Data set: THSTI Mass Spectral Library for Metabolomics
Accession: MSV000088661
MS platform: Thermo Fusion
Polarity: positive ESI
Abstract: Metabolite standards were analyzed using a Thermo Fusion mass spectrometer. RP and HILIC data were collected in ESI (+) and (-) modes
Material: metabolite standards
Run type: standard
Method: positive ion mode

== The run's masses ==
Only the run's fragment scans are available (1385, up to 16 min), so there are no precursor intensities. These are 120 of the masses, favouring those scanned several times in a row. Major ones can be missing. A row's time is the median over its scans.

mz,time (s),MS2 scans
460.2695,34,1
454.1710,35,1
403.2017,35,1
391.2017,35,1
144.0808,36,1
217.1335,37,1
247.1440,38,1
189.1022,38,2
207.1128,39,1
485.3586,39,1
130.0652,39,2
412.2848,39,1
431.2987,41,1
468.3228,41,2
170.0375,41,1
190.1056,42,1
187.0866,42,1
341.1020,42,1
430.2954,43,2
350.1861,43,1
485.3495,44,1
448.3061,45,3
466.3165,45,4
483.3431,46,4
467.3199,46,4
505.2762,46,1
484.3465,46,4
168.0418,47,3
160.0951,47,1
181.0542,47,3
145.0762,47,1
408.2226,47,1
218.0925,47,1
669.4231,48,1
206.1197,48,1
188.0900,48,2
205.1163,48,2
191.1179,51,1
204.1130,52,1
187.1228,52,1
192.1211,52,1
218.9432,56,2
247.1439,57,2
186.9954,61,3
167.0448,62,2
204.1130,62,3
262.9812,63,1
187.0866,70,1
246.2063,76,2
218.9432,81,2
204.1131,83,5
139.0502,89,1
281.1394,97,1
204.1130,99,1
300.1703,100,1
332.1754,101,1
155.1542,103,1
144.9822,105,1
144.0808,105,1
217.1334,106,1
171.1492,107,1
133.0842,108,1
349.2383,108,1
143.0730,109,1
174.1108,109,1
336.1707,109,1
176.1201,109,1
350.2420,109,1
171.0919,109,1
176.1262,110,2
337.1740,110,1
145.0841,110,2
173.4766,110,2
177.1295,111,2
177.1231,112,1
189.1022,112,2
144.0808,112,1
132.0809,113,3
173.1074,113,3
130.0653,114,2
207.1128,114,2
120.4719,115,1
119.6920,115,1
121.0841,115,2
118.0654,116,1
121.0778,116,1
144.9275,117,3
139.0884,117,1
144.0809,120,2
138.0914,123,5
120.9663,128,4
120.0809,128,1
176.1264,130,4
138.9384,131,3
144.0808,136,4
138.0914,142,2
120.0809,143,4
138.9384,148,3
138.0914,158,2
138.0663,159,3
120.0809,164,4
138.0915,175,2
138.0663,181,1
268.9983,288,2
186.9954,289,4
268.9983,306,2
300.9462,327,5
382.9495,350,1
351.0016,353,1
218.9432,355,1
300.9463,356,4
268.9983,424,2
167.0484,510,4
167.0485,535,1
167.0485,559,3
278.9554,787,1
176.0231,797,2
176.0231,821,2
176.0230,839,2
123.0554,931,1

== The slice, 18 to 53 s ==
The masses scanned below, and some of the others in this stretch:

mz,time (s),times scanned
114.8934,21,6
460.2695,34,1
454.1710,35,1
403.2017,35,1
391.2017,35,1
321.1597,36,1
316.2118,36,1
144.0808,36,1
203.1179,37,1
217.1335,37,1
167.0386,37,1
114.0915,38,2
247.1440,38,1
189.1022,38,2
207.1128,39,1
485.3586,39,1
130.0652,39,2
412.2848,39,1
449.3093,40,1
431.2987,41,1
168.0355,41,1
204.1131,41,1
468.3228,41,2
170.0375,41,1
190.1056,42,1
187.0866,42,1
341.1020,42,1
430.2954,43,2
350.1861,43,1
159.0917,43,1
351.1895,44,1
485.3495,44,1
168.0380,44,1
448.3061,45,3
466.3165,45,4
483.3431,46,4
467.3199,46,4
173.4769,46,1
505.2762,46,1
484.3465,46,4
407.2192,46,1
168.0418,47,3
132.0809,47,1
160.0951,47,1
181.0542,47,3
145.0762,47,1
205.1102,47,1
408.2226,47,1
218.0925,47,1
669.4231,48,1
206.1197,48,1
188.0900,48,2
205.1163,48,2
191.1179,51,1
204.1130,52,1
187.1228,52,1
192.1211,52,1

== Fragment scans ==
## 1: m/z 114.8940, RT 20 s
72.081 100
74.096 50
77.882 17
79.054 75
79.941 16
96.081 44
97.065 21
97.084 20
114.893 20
Unassigned.

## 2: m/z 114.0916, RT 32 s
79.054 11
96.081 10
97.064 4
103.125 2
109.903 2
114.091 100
Ion formula C6H12NO+; adduct and structure open.
Peaks: 79.054 C6H7+; 96.081 C6H10N+; 97.064 C6H9O+; 114.091 C6H12NO+ (precursor)

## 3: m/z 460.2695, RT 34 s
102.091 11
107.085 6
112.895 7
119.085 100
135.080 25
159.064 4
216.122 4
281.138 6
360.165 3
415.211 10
Ion formula probably C26H38NO6+. This scan alone may not settle the call.
Peaks: 102.091 C5H12NO+; 107.085 C8H11+; 119.085 C9H11+; 135.080 C9H11O+; 216.122 C10H18NO4+; 281.138 C15H21O5+; 415.211 C24H31O6+

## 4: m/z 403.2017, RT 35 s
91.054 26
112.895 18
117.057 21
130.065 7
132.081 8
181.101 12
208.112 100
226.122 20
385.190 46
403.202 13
Ion formula probably C25H27N2O3+.
Peaks: 91.054 C7H7+; 117.057 C8H7N+•; 130.065 C9H8N+; 132.081 C9H10N+; 181.101 C14H13+; 208.112 C15H14N+; 226.122 C15H16NO+; 385.190 C25H25N2O2+; 403.202 C25H27N2O3+ (precursor)

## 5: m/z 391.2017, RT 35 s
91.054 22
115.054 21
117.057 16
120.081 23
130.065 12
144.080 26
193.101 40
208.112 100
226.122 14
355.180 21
C24H27N2O3+; most likely C24H26N2O3 as [M+H]+. No structure assigned.
Candidates for C24H26N2O3 [M+H]+, with the chance of each: COc1ccc(C)cc1NC(=O)C(NCC(O)c1ccccc1)c1ccccc1 (0.25); O=C(O)C(Cc1ccccc1)NC(c1ccccc1)C(Cc1ccccc1)NO (in silico) (0.05); something else (0.70)
Peaks: 91.054 C7H7+; 115.054 C9H7+; 117.057 C8H7N+•; 120.081 C8H10N+; 130.065 C9H8N+; 144.080 C10H10N+; 193.101 C15H13+; 208.112 C15H14N+; 226.122 C15H16NO+; 355.180 C24H23N2O+

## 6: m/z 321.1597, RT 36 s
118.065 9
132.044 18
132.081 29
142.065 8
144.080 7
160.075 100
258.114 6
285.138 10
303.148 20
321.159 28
[M+H]+ of C20H20N2O2; best candidate, uncertain: OCCc1c(-c2[nH]c3ccccc3c2CCO)[nH]c2ccccc12. Class: Indoles and derivatives.
Candidates for C20H20N2O2 [M+H]+, with the chance of each: OCCc1c(-c2[nH]c3ccccc3c2CCO)[nH]c2ccccc12 (0.51); CC(O)(c1[nH]c2ccccc2c1CCO)c1c[nH]c2ccccc12 (in silico) (0.03); something else (0.46)
Peaks: 118.065 C8H8N+; 132.044 C8H6NO+; 132.081 C9H10N+; 142.065 C10H8N+; 144.080 C10H10N+; 160.075 C10H10NO+; 285.138 C20H17N2+; 303.148 C20H19N2O+; 321.159 C20H21N2O2+ (precursor)

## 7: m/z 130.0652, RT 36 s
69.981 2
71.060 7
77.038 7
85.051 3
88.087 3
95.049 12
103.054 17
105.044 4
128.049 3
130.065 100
Ion formula C9H8N+; adduct and structure open.

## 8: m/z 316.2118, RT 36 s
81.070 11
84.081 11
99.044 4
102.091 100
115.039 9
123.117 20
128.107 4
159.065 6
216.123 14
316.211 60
C16H30NO5+; most likely C16H29NO5 as [M+H]+. No structure assigned.
Candidates for C16H29NO5 [M+H]+, with the chance of each: COC(=O)CCC(=O)OCCN1C(C)(C)CC(O)CC1(C)C (0.11); CC1(C)CC(OC(=O)CCCC(=O)O)CC(C)(C)N1CCO (in silico) (0.03); COC(=O)CCC(=O)OC1CC(C)(C)N(CCO)C(C)(C)C1 (in silico) (0.03); something else (0.83)
Peaks: 81.070 C6H9+; 84.081 C5H10N+; 102.091 C5H12NO+; 115.039 C5H7O3+; 123.117 C9H15+; 128.107 C7H14NO+; 159.065 C7H11O4+; 216.123 C10H18NO4+; 316.211 C16H30NO5+ (precursor)

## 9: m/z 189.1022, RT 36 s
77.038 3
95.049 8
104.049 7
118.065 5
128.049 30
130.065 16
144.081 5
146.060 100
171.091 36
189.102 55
C11H13N2O+; most likely C11H12N2O as [M+H]+. No structure assigned.
Peaks: 95.049 C6H7O+; 104.049 C7H6N+; 118.065 C8H8N+; 128.049 C9H6N+; 130.065 C9H8N+; 144.081 C10H10N+; 146.060 C9H8NO+; 171.091 C11H11N2+; 189.102 C11H13N2O+ (precursor)

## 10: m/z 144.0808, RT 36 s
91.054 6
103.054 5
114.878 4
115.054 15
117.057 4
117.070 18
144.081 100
Ion formula C10H10N+; adduct and structure open. May be an in-source fragment.
Peaks: 91.054 C7H7+; 103.054 C8H7+; 115.054 C9H7+; 117.070 C9H9+; 144.081 C10H10N+ (precursor)

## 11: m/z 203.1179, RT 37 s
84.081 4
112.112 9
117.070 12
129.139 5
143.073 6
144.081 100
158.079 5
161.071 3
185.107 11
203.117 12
[M+H]+ of C12H14N2O, probably N-Acetyltryptamine, CC(=O)NCCc1c[nH]c2ccccc12.
Candidates for C12H14N2O [M+H]+, with the chance of each: N-Acetyltryptamine, CC(=O)NCCc1c[nH]c2ccccc12 (0.89); something else (0.11)
Peaks: 117.070 C9H9+; 144.081 C10H10N+ from *CCc1c[nH]c2ccccc12; 185.107 C12H13N2+; 203.117 C12H15N2O+ (precursor)

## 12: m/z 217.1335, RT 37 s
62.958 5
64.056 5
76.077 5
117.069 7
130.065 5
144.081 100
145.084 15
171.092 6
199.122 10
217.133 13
[M+H]+ of C13H16N2O; a weak lead is C3:0 Tryptamine, CCC(=O)NCCc1c[nH]c2ccccc12 or something close to it.
Candidates for C13H16N2O [M+H]+, with the chance of each: C3:0 Tryptamine, CCC(=O)NCCc1c[nH]c2ccccc12 (0.18); 1-[2-(1H-indol-3-yl)ethylamino]propan-2-one, CC(=O)CNCCc1c[nH]c2ccccc12 (0.12); Nb-Acetyl-Nb-methyltryptamine, CC(=O)N(C)CCc1c[nH]c2ccccc12 (0.04); something else (0.66)
Peaks: 76.077 C3H10NO+; 117.069 C9H9+; 130.065 C9H8N+; 144.081 C10H10N+; 171.092 C11H11N2+; 199.122 C13H15N2+; 217.133 C13H17N2O+ (precursor)

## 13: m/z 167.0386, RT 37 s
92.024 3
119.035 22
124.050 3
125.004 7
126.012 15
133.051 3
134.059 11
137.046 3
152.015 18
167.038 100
Level 2: Thiopurine s-methylether | C6H6N4S | [M+H]+ | CSc1ncnc2[nH]cnc12 No standard was run, so an isomer is possible.
Peaks: 119.035 C5H3N4+; 125.004 C4H3N3S+•; 126.012 C4H4N3S+; 133.051 C6H5N4+; 134.059 C6H6N4+•; 152.015 C5H4N4S+•; 167.038 C6H7N4S+ (precursor)

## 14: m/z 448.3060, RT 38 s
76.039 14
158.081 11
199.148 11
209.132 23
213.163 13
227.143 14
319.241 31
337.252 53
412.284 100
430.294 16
Ion formula C26H42NO5+; adduct and structure open.
Peaks: 76.039 C2H6NO2+; 158.081 C7H12NO3+; 199.148 C15H19+; 209.132 C16H17+; 213.163 C16H21+; 227.143 C16H19O+; 319.241 C24H31+; 337.252 C24H33O+; 412.284 C26H38NO3+; 430.294 C26H40NO4+

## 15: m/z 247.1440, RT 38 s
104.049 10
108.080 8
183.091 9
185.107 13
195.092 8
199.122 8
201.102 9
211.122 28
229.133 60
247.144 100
Ion formula C14H19N2O2+; adduct and structure open.
Peaks: 104.049 C7H6N+; 108.080 C7H10N+; 183.091 C12H11N2+; 185.107 C12H13N2+; 195.092 C13H11N2+; 199.122 C13H15N2+; 201.102 C12H13N2O+; 211.122 C14H15N2+; 229.133 C14H17N2O+; 247.144 C14H19N2O2+ (precursor)

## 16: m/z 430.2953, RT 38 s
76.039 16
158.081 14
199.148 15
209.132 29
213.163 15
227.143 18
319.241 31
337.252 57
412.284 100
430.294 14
Ion formula C26H40NO4+; adduct and structure open.
Peaks: 76.039 C2H6NO2+; 158.081 C7H12NO3+; 199.148 C15H19+; 209.132 C16H17+; 213.163 C16H21+; 227.143 C16H19O+; 319.241 C24H31+; 337.252 C24H33O+; 412.284 C26H38NO3+; 430.294 C26H40NO4+ (precursor)

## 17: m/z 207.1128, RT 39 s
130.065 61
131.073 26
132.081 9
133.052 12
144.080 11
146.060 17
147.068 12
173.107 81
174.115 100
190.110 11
C11H15N2O2+; most likely C11H14N2O2 as [M+H]+. No structure assigned.

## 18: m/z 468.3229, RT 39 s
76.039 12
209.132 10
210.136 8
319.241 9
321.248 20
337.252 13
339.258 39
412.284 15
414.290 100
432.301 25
Ion formula probably C26H44NO6+. What was isolated is the M+2 isotope of that ion.

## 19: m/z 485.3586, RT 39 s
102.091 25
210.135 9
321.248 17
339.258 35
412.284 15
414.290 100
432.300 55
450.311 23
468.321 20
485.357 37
Ion formula C26H49N2O6+; adduct and structure open. This scan alone may not settle the call.

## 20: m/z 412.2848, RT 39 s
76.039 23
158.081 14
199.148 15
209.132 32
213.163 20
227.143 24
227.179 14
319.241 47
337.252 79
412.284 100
Ion formula C26H38NO3+; adduct and structure open. May be an in-source fragment.
Peaks: 76.039 C2H6NO2+; 158.081 C7H12NO3+; 199.148 C15H19+; 209.132 C16H17+; 213.163 C16H21+; 227.143 C16H19O+; 227.179 C17H23+; 319.241 C24H31+; 337.252 C24H33O+; 412.284 C26H38NO3+ (precursor)

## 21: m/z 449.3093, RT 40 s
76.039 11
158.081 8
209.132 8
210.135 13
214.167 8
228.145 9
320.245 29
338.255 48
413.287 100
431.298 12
Ion formula C26H42NO5+; adduct and structure open. What was isolated is the M+1 isotope of that ion.

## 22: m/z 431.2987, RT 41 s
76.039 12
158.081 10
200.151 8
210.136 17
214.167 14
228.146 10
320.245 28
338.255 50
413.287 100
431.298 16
Ion formula C26H40NO4+; adduct and structure open. What was isolated is the M+1 isotope of that ion.

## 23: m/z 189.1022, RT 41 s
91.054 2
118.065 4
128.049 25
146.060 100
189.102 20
Appears at about the same time as scan 17, and together they fit one molecule, C11H14N2O2, as [M+H]+ there and [M+H-H2O]+ here. That would make the ion C11H13N2O+.
Peaks: 128.049 C9H6N+; 146.060 C9H8NO+; 189.102 C11H13N2O+ (precursor)

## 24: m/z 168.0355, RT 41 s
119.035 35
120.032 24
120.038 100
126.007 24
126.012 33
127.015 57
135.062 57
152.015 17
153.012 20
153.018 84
Neutral losses: CH4S to 120.032. By mass alone: 119.035 C5H3N4+.

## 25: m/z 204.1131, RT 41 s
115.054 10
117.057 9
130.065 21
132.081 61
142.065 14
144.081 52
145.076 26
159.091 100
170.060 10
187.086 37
C11H13N3O, seen as [M+H]+. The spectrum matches tryptophanamide, C(N)(Cc1c[nH]c2ccccc12)C(N)=O (MSI level 2).
Peaks: 115.054 C9H7+; 130.065 C9H8N+ indolylmethyl (quinolinium); 132.081 C9H10N+ from *Cc1c[nH]c2ccccc12; 142.065 C10H8N+; 144.081 C10H10N+; 145.076 C9H9N2+; 159.091 C10H11N2+ tryptophan immonium; 187.086 C11H11N2O+

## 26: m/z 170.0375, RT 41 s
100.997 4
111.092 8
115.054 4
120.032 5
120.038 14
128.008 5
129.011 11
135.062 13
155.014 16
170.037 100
No confident match or formula.

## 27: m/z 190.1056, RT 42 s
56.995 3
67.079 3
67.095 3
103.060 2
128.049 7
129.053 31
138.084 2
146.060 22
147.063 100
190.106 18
Ion formula C11H13N2O+; adduct and structure open. What was isolated is the M+1 isotope of that ion.

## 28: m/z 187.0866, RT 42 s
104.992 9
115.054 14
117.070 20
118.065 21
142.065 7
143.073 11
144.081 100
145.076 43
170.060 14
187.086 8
Comes out with scan 25, and the two masses fit one molecule, C11H13N3O, as [M+H]+ there and [M+H-NH3]+ here. The ion is then C11H11N2O+.
Peaks: 115.054 C9H7+; 117.070 C9H9+; 118.065 C8H8N+; 142.065 C10H8N+; 143.073 C10H9N+•; 144.081 C10H10N+; 145.076 C9H9N2+; 170.060 C11H8NO+; 187.086 C11H11N2O+ (precursor)

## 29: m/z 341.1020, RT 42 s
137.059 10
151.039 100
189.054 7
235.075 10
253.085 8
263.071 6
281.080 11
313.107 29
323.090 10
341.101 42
Ion formula C19H17O6+; adduct and structure open.
Peaks: 137.059 C8H9O2+; 151.039 C8H7O3+; 189.054 C11H9O3+; 235.075 C16H11O2+; 253.085 C16H13O3+; 263.071 C17H11O3+; 281.080 C17H13O4+; 313.107 C18H17O5+; 323.090 C19H15O5+; 341.101 C19H17O6+ (precursor)

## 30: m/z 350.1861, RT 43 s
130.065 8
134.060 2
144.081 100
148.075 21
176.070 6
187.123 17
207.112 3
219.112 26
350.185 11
C21H24N3O2+; most likely C21H23N3O2 as [M+H]+. No structure assigned.
Peaks: 130.065 C9H8N+; 144.081 C10H10N+; 148.075 C9H10NO+; 176.070 C10H10NO2+; 187.123 C12H15N2+; 219.112 C12H15N2O2+; 350.185 C21H24N3O2+ (precursor)

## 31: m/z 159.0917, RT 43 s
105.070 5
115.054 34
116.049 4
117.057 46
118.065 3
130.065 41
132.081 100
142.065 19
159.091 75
Ion formula C10H11N2+; adduct and structure open. May be an in-source fragment.
Peaks: 105.070 C8H9+; 115.054 C9H7+; 117.057 C8H7N+•; 130.065 C9H8N+; 132.081 C9H10N+; 142.065 C10H8N+; 159.091 C10H11N2+ (precursor)

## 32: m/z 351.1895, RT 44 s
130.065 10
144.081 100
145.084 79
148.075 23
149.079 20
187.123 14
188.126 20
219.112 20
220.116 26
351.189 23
C21H24N3O2+; most likely C21H23N3O2 as [M+H]+. No structure assigned. What was isolated is the M+1 isotope of that ion.

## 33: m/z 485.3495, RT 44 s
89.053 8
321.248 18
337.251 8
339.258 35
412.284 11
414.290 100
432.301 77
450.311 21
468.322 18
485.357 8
Ion formula probably C26H47N2O6+. What was isolated is the M+2 isotope of that ion.

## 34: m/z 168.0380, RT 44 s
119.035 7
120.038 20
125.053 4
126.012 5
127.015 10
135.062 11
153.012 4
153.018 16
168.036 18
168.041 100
Unassigned.

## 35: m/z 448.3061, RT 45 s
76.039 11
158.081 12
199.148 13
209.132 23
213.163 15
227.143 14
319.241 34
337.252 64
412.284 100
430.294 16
Ion formula C26H42NO5+; adduct and structure open.
Peaks: 76.039 C2H6NO2+; 158.081 C7H12NO3+; 199.148 C15H19+; 209.132 C16H17+; 213.163 C16H21+; 227.143 C16H19O+; 319.241 C24H31+; 337.252 C24H33O+; 412.284 C26H38NO3+; 430.294 C26H40NO4+

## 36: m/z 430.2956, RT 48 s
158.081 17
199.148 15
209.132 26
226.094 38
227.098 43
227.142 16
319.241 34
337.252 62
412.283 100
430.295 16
Ion formula C26H40NO4+; adduct and structure open.
Peaks: 158.081 C7H12NO3+; 199.148 C15H19+; 209.132 C16H17+; 227.142 C16H19O+; 319.241 C24H31+; 337.252 C24H33O+; 412.283 C26H38NO3+; 430.295 C26H40NO4+ (precursor)

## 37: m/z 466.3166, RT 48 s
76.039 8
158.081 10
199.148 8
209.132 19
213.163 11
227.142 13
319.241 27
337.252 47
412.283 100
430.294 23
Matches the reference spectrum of glycocholic acid. Formula C26H43NO6, ion [M+H]+, structure O=C(O)CN=C(O)CCC(C)C1CCC2C3C(O)CC4CC(O)CCC4(C)C3CC(O)C12C. Regioisomers cannot be ruled out by MS2.
Peaks: 76.039 C2H6NO2+; 158.081 C7H12NO3+ from *C(C)CCC(O)=NCC(=O)O; 199.148 C15H19+; 209.132 C16H17+; 213.163 C16H21+; 227.142 C16H19O+; 319.241 C24H31+; 337.252 C24H33O+; 412.283 C26H38NO3+; 430.294 C26H40NO4+

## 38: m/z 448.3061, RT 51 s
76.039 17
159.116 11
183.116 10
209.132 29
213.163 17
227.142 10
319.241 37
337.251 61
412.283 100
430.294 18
Elutes with scan 37, and the two masses fit one molecule, C26H43NO6, as [M+H]+ there and [M+H-H2O]+ here. That would make the ion C26H42NO5+.
Peaks: 76.039 C2H6NO2+; 159.116 C12H15+; 183.116 C14H15+; 209.132 C16H17+; 213.163 C16H21+; 227.142 C16H19O+; 319.241 C24H31+; 337.251 C24H33O+; 412.283 C26H38NO3+; 430.294 C26H40NO4+

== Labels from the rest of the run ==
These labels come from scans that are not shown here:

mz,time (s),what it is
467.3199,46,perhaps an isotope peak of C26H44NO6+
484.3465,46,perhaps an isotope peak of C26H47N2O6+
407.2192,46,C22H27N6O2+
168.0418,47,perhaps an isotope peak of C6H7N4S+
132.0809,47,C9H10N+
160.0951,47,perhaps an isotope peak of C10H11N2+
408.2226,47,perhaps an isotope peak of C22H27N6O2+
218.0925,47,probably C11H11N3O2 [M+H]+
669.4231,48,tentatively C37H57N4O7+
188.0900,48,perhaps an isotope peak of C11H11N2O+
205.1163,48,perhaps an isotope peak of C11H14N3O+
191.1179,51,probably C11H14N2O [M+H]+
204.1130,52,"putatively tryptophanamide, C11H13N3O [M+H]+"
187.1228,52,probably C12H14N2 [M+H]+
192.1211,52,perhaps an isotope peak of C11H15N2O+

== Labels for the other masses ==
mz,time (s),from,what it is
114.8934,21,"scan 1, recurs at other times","unknown (perhaps background, or a peak's tail)"
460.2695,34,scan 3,tentatively C26H38NO6+
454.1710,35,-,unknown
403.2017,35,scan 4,tentatively C25H27N2O3+
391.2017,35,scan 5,probably C24H26N2O3 [M+H]+
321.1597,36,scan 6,"tentatively OCCc1c(-c2[nH]c3ccccc3c2CCO)[nH]c2ccccc12, C20H20N2O2 [M+H]+"
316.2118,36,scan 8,probably C16H29NO5 [M+H]+
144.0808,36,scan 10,C10H10N+
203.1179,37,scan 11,"likely N-Acetyltryptamine, C12H14N2O [M+H]+"
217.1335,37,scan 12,"tentatively C3:0 Tryptamine or an isomer, C13H16N2O [M+H]+"
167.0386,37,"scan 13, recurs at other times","putatively Thiopurine s-methylether, C6H6N4S [M+H]+ (perhaps background, or a peak's tail)"
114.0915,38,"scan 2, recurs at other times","C6H12NO+ (perhaps background, or a peak's tail)"
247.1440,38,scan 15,C14H19N2O2+
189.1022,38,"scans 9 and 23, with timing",probably [M+H-H2O]+ of the molecule that gives 207.1128 (C11H14N2O2)
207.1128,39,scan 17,probably C11H14N2O2 [M+H]+
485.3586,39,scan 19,probably C26H49N2O6+
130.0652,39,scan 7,probably C9H8N+
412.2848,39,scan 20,C26H38NO3+
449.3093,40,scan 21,perhaps an isotope peak of C26H42NO5+
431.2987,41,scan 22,perhaps an isotope peak of C26H40NO4+
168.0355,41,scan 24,unknown
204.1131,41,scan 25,"putatively tryptophanamide, C11H13N3O [M+H]+"
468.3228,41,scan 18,perhaps an isotope peak of C26H44NO6+
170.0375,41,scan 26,unknown
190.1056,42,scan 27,perhaps an isotope peak of C11H13N2O+
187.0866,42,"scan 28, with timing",probably [M+H-NH3]+ of the molecule that gives 204.1131 (putatively tryptophanamide)
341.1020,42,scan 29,C19H17O6+
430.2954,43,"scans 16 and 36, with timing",probably [M+H-2H2O]+ of the molecule that gives 466.3165 (putatively glycocholic acid)
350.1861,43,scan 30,probably C21H23N3O2 [M+H]+
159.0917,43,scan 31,C10H11N2+
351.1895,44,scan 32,perhaps an isotope peak of C21H24N3O2+
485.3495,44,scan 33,perhaps an isotope peak of C26H47N2O6+
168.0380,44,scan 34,unknown
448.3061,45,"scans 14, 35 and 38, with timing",probably [M+H-H2O]+ of the molecule that gives 466.3165 (putatively glycocholic acid)
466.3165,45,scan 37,"putatively glycocholic acid, C26H43NO6 [M+H]+"
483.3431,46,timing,probably [M+NH4]+ of the molecule that gives 466.3165 (putatively glycocholic acid)
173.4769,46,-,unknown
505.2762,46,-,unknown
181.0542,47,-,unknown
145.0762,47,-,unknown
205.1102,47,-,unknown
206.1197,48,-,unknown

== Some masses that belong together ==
- At 39 s, 2 masses probably come from one molecule, C11H14N2O2: 207.1128 [M+H]+ and 189.1022 [M+H-H2O]+.
- At 41 s, 2 masses probably come from one molecule, putatively tryptophanamide (C11H13N3O): 204.1131 [M+H]+ and 187.0866 [M+H-NH3]+.
- At 45 s, 4 masses probably come from one molecule, putatively glycocholic acid (C26H43NO6): 466.3165 [M+H]+, 483.3431 [M+NH4]+, 448.3061 [M+H-H2O]+ and 430.2954 [M+H-2H2O]+.